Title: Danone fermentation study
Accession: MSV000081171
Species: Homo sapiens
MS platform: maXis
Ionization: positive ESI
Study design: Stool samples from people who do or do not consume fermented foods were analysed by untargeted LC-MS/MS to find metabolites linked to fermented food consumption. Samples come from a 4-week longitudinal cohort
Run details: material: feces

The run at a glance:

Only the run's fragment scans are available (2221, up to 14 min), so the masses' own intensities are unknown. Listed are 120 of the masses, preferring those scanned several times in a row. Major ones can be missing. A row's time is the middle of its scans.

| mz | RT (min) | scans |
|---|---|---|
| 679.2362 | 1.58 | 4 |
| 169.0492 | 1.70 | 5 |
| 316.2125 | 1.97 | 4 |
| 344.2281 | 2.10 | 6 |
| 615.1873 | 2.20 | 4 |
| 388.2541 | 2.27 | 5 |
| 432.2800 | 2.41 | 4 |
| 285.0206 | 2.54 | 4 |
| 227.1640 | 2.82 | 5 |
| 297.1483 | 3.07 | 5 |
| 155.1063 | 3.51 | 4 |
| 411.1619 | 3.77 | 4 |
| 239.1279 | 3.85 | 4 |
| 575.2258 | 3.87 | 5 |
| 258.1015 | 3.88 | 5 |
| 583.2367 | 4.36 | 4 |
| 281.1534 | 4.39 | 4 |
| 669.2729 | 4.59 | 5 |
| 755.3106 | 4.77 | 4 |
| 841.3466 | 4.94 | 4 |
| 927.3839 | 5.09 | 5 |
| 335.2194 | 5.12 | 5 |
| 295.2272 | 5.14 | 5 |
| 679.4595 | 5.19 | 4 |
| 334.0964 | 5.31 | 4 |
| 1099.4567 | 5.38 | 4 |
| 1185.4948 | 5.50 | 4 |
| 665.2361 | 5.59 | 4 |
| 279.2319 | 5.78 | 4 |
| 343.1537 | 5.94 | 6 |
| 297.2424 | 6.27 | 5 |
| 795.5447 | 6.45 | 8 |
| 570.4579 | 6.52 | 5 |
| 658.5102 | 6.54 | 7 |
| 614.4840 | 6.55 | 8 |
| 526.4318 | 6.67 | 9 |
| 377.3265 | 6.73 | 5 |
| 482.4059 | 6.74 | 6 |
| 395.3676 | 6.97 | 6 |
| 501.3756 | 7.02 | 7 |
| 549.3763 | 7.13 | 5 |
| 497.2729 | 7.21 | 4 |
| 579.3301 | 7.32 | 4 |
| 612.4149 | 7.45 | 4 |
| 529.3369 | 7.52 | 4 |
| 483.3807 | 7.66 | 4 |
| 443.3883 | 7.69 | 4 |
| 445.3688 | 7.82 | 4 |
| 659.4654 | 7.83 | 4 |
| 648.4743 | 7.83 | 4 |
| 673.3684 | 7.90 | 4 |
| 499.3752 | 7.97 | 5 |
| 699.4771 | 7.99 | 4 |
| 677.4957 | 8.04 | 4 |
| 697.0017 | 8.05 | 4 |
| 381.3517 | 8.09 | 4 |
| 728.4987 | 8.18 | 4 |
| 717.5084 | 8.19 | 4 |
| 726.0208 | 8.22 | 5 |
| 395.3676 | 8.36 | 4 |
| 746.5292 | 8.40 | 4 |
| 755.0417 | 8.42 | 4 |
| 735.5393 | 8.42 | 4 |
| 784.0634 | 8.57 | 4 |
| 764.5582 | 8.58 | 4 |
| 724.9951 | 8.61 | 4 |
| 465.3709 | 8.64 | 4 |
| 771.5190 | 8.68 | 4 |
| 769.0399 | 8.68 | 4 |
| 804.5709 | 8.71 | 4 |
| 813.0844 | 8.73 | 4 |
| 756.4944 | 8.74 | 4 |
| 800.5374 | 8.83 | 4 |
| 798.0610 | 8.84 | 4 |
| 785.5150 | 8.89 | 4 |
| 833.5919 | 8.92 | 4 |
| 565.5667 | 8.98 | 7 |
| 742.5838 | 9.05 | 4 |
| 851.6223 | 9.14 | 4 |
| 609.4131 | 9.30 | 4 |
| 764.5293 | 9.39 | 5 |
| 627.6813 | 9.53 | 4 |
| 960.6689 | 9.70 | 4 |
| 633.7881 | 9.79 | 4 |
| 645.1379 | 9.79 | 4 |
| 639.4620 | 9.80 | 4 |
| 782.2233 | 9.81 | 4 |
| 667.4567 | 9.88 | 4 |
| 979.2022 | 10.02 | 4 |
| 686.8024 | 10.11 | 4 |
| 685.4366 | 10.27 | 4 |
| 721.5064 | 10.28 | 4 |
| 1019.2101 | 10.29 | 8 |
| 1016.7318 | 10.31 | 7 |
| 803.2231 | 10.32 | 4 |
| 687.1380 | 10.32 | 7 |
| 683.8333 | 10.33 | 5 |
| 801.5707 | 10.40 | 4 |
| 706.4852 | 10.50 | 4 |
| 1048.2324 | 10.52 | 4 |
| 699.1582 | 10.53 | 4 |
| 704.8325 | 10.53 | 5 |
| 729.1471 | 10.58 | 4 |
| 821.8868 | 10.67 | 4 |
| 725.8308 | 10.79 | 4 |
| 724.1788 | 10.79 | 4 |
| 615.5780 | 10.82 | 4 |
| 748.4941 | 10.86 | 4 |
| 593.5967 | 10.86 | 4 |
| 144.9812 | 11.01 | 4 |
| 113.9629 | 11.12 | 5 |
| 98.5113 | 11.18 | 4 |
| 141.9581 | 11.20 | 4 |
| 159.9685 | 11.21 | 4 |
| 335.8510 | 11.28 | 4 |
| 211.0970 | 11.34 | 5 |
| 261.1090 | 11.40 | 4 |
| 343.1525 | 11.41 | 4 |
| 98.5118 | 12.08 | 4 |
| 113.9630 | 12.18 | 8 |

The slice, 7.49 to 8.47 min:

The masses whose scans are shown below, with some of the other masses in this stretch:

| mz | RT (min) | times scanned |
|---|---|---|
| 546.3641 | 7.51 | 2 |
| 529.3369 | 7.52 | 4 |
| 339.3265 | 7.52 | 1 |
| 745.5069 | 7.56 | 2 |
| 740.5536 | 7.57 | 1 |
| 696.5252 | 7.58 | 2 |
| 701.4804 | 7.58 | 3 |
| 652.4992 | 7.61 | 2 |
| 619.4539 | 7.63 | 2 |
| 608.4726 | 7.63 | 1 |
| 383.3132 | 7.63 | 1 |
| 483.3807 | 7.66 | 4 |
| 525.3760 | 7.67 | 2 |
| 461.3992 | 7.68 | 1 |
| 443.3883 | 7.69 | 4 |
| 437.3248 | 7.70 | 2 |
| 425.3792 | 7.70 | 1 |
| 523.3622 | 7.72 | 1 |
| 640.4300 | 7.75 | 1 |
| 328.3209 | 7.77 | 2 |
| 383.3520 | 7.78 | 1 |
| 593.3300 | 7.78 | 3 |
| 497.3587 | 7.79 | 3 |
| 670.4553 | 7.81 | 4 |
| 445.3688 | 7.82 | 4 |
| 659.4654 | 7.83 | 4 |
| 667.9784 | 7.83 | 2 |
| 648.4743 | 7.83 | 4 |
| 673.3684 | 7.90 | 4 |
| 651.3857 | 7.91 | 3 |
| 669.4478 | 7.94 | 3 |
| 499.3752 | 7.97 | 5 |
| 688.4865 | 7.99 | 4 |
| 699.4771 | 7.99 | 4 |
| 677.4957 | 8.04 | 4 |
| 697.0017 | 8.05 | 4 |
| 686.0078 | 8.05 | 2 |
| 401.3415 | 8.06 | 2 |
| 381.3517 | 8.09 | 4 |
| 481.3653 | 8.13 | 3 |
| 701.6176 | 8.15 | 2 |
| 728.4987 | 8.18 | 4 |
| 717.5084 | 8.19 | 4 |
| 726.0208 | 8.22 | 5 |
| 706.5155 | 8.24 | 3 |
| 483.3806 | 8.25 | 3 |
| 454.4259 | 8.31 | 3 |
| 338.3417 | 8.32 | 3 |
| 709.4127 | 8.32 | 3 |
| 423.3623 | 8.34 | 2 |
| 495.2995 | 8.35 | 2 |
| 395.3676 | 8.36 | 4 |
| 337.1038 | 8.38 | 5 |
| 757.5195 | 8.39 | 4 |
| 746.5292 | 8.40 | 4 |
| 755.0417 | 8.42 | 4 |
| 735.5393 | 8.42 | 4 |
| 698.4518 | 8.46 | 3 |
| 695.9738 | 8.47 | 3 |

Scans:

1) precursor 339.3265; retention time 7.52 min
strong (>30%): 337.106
Ion formula C22H43O2+; adduct and structure open. This scan alone may not settle the call. Some main peaks are unassigned, so the spectrum may be mixed.

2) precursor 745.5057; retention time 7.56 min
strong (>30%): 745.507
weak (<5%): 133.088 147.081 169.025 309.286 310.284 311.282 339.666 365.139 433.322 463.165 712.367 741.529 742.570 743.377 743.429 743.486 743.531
Tentative composition C38H74NaO12+. This scan alone may not settle the call.

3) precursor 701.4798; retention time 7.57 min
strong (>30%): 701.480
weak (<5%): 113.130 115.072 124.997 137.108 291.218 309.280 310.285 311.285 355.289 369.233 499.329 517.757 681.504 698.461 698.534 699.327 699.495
Tentative composition C36H70NaO11+. This scan alone may not settle the call.

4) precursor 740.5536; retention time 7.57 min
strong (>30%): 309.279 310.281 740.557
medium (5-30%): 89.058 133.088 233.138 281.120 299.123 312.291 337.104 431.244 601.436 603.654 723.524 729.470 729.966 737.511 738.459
Neutral losses: NH3 to 723.524. Tentative composition C38H78NO12+. This scan alone may not settle the call. Confidence 0.79.

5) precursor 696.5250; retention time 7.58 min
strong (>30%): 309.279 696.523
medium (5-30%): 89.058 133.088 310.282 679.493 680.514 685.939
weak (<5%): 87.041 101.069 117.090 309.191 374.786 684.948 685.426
Tentatively CCCCCCCCC=CCCCCCCCC(=O)OCCOCCOCCOCCOCCOCCOCCOCCOCCO or a related isomer (C36H70O11, [M+NH4]+). This scan alone may not settle the call. Confidence 0.63.

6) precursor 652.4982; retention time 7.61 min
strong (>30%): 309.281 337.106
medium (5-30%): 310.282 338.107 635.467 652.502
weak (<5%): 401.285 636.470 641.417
Ion formula C34H70NO10+; adduct and structure open.

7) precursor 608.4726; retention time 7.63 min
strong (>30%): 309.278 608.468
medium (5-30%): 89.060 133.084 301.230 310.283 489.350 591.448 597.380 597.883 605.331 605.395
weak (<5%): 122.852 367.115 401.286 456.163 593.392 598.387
Peaks explained: 591.448 C32H63O9+, 309.278 C20H37O2+. Tentative composition C32H66NO9+. Confidence 0.58.

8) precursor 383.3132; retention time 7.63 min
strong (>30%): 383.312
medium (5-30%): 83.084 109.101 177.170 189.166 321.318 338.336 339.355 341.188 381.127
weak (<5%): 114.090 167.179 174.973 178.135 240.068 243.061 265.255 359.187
Small ions: 167.179 C12H23+, 109.101 C8H13+, 83.084 C6H11+.

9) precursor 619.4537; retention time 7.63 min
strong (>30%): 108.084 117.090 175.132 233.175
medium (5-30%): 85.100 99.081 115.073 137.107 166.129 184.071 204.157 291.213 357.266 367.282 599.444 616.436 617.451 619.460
Small ions: 137.107 C8H13N2+, 99.081 C6H11O+.

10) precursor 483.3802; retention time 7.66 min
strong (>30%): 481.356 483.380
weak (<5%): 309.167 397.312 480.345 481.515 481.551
Tentative composition C30H52NaO3+. This scan alone may not settle the call.

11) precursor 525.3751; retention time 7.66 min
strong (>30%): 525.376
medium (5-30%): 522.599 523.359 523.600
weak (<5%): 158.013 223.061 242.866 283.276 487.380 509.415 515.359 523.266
Tentative composition C28H54NaO7+. This scan alone may not settle the call.

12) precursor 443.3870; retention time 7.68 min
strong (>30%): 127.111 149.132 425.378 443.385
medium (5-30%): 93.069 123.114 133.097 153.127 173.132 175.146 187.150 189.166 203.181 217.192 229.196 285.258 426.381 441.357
Fragments: 425.378 C30H49O+, 149.132 C11H17+, 127.111 C8H15O+. Ion formula C30H51O2+; adduct and structure open. Confidence 1.00. Likely class: Prenol lipids.

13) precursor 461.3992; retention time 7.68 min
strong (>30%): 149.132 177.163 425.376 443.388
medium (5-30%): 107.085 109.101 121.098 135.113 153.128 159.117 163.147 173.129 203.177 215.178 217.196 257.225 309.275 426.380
Assigned ions: 443.388 C30H51O2+, 425.376 C30H49O+, 177.163 C13H21+, 163.147 C12H19+, 153.128 C10H17O+, 149.132 C11H17+. Ion formula C30H53O3+; adduct and structure open. Confidence 1.00.

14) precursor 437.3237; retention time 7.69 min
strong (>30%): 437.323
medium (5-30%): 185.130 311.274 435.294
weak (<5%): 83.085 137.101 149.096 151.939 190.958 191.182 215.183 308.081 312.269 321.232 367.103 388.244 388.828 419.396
Tentative composition C26H45O5+. This scan alone may not settle the call.

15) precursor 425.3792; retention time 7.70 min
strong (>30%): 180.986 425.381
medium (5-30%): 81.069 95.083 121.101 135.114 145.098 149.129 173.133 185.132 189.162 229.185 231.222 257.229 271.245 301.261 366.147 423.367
Small ions: 173.133 C13H17+, 121.101 C9H13+, 81.069 C6H9+.

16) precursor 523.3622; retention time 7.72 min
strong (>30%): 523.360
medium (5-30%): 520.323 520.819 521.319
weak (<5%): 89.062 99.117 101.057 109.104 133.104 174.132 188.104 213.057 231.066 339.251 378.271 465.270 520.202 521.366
Tentative composition C30H51O7+. This scan alone may not settle the call.

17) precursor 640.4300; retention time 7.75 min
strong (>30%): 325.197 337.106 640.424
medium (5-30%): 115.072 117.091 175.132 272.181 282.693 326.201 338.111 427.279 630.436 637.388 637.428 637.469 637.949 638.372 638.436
Small ions: 117.091 C6H13O2+.

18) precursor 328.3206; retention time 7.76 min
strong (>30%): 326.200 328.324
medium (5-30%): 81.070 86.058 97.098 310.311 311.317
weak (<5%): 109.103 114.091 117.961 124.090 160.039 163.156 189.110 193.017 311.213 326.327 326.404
Neutral losses: H2O to 310.311. Small ions: 81.070 C6H9+.

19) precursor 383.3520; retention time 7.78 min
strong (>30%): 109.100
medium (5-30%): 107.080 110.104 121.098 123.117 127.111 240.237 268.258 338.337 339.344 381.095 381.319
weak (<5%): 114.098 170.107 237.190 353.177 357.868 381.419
Ion formula C24H47O3+; adduct and structure open. This scan alone may not settle the call. Confidence 0.97.

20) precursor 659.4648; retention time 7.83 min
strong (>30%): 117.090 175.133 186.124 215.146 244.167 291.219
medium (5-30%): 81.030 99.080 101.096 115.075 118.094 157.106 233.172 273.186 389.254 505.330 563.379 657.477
Small ions: 101.096 C6H13O+.

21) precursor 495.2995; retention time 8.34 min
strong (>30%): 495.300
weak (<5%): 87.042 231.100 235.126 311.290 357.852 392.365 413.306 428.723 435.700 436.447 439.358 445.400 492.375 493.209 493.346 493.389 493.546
Ion formula C29H45NaO3P+; adduct and structure open. This ion alone may not settle the call.

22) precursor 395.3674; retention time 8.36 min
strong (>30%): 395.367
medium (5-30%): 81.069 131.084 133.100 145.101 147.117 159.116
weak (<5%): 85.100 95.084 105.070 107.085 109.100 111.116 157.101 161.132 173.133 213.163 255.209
Tentative composition C29H47+. Confidence 0.88.
Possible structures (probability): Ikshusterol, CCC(CCC(C)C1CCC2C3C(O)C=C4CC(O)CCC4(C)C3CCC12C)C(C)C as [M+H-2H2O]+, p=19%; Stigmast-4-ene-3,6-diol, CCC(CCC(C)C1CCC2C3CC(O)C4=CC(O)CCC4(C)C3CCC12C)C(C)C as [M+H-2H2O]+, p=4%; CCC(CCC(C)C1CCC2C3C=CC4=CC=CCC4(C)C3CCC12C)C(C)C as [M+H]+, p=4%; other, p=73%

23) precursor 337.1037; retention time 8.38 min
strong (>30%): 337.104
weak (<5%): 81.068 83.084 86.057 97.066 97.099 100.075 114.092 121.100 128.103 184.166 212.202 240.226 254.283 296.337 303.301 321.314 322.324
Tentative composition C18H18NaO5+. This scan alone may not settle the call.

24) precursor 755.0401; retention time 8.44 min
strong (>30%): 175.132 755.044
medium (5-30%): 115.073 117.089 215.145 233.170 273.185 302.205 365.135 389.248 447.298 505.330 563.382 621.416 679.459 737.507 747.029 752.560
No confident match or formula.

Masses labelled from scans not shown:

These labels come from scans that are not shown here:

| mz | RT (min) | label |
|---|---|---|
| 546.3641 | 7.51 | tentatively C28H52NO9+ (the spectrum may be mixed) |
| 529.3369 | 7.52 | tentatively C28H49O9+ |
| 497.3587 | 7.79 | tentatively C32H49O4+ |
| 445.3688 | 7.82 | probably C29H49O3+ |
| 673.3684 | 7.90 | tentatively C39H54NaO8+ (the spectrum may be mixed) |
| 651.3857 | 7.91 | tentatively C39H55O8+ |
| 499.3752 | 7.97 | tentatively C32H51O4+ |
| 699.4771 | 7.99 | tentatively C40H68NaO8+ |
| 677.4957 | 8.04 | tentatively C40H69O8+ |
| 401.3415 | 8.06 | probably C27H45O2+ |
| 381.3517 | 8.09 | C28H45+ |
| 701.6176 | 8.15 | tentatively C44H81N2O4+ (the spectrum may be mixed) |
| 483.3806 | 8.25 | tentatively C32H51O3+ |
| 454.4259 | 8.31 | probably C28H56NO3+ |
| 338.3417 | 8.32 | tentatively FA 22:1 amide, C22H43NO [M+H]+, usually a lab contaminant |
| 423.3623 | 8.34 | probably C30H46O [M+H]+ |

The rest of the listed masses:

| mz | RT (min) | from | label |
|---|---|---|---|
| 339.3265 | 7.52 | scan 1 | probably C22H43O2+ (the spectrum may be mixed) |
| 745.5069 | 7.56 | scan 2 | tentatively C38H74NaO12+ |
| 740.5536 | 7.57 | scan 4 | tentatively C38H78NO12+ |
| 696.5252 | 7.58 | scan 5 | tentatively CCCCCCCCC=CCCCCCCCC(=O)OCCOCCOCCOCCOCCOCCOCCOCCOCCO or an isomer, C36H70O11 [M+NH4]+, usually a lab contaminant |
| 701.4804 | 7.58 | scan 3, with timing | probably [M+Na]+ of the molecule that gives 696.5252 (C36H70O11), usually a lab contaminant |
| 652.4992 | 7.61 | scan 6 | probably C34H70NO10+ |
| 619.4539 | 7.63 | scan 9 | unknown |
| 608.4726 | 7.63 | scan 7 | tentatively C32H66NO9+ |
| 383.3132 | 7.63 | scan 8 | unknown |
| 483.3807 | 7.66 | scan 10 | tentatively C30H52NaO3+ |
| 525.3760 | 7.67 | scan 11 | tentatively C28H54NaO7+ |
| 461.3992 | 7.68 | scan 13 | C30H53O3+ |
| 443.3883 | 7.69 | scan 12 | C30H51O2+ |
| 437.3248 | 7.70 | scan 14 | tentatively C26H45O5+ |
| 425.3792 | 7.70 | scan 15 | unknown |
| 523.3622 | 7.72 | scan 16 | tentatively C30H51O7+ |
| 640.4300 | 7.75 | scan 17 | unknown |
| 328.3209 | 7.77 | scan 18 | unknown |
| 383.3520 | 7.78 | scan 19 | probably C24H47O3+ |
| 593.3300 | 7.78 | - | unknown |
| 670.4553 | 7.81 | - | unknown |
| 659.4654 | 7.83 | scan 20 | unknown |
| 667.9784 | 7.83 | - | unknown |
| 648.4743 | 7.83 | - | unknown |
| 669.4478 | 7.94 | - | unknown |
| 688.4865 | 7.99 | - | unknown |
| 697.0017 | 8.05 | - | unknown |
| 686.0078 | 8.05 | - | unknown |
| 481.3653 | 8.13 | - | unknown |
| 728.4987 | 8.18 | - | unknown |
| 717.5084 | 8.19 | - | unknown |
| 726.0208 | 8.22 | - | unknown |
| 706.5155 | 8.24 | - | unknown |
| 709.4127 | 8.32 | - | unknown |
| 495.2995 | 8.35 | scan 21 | probably C29H45NaO3P+ |
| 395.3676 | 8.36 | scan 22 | tentatively C29H47+ |
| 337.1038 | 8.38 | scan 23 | tentatively C18H18NaO5+ |
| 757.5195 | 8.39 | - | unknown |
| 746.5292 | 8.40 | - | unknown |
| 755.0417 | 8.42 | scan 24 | unknown |
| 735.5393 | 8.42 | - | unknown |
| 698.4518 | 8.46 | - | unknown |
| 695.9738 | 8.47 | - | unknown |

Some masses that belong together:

- At 7.58 min, 2 masses probably come from one molecule, tentatively CCCCCCCCC=CCCCCCCCC(=O)OCCOCCOCCOCCOCCOCCOCCOCCOCCO or an isomer (C36H70O11), usually a lab contaminant: 696.5252 [M+NH4]+ and 701.4804 [M+Na]+.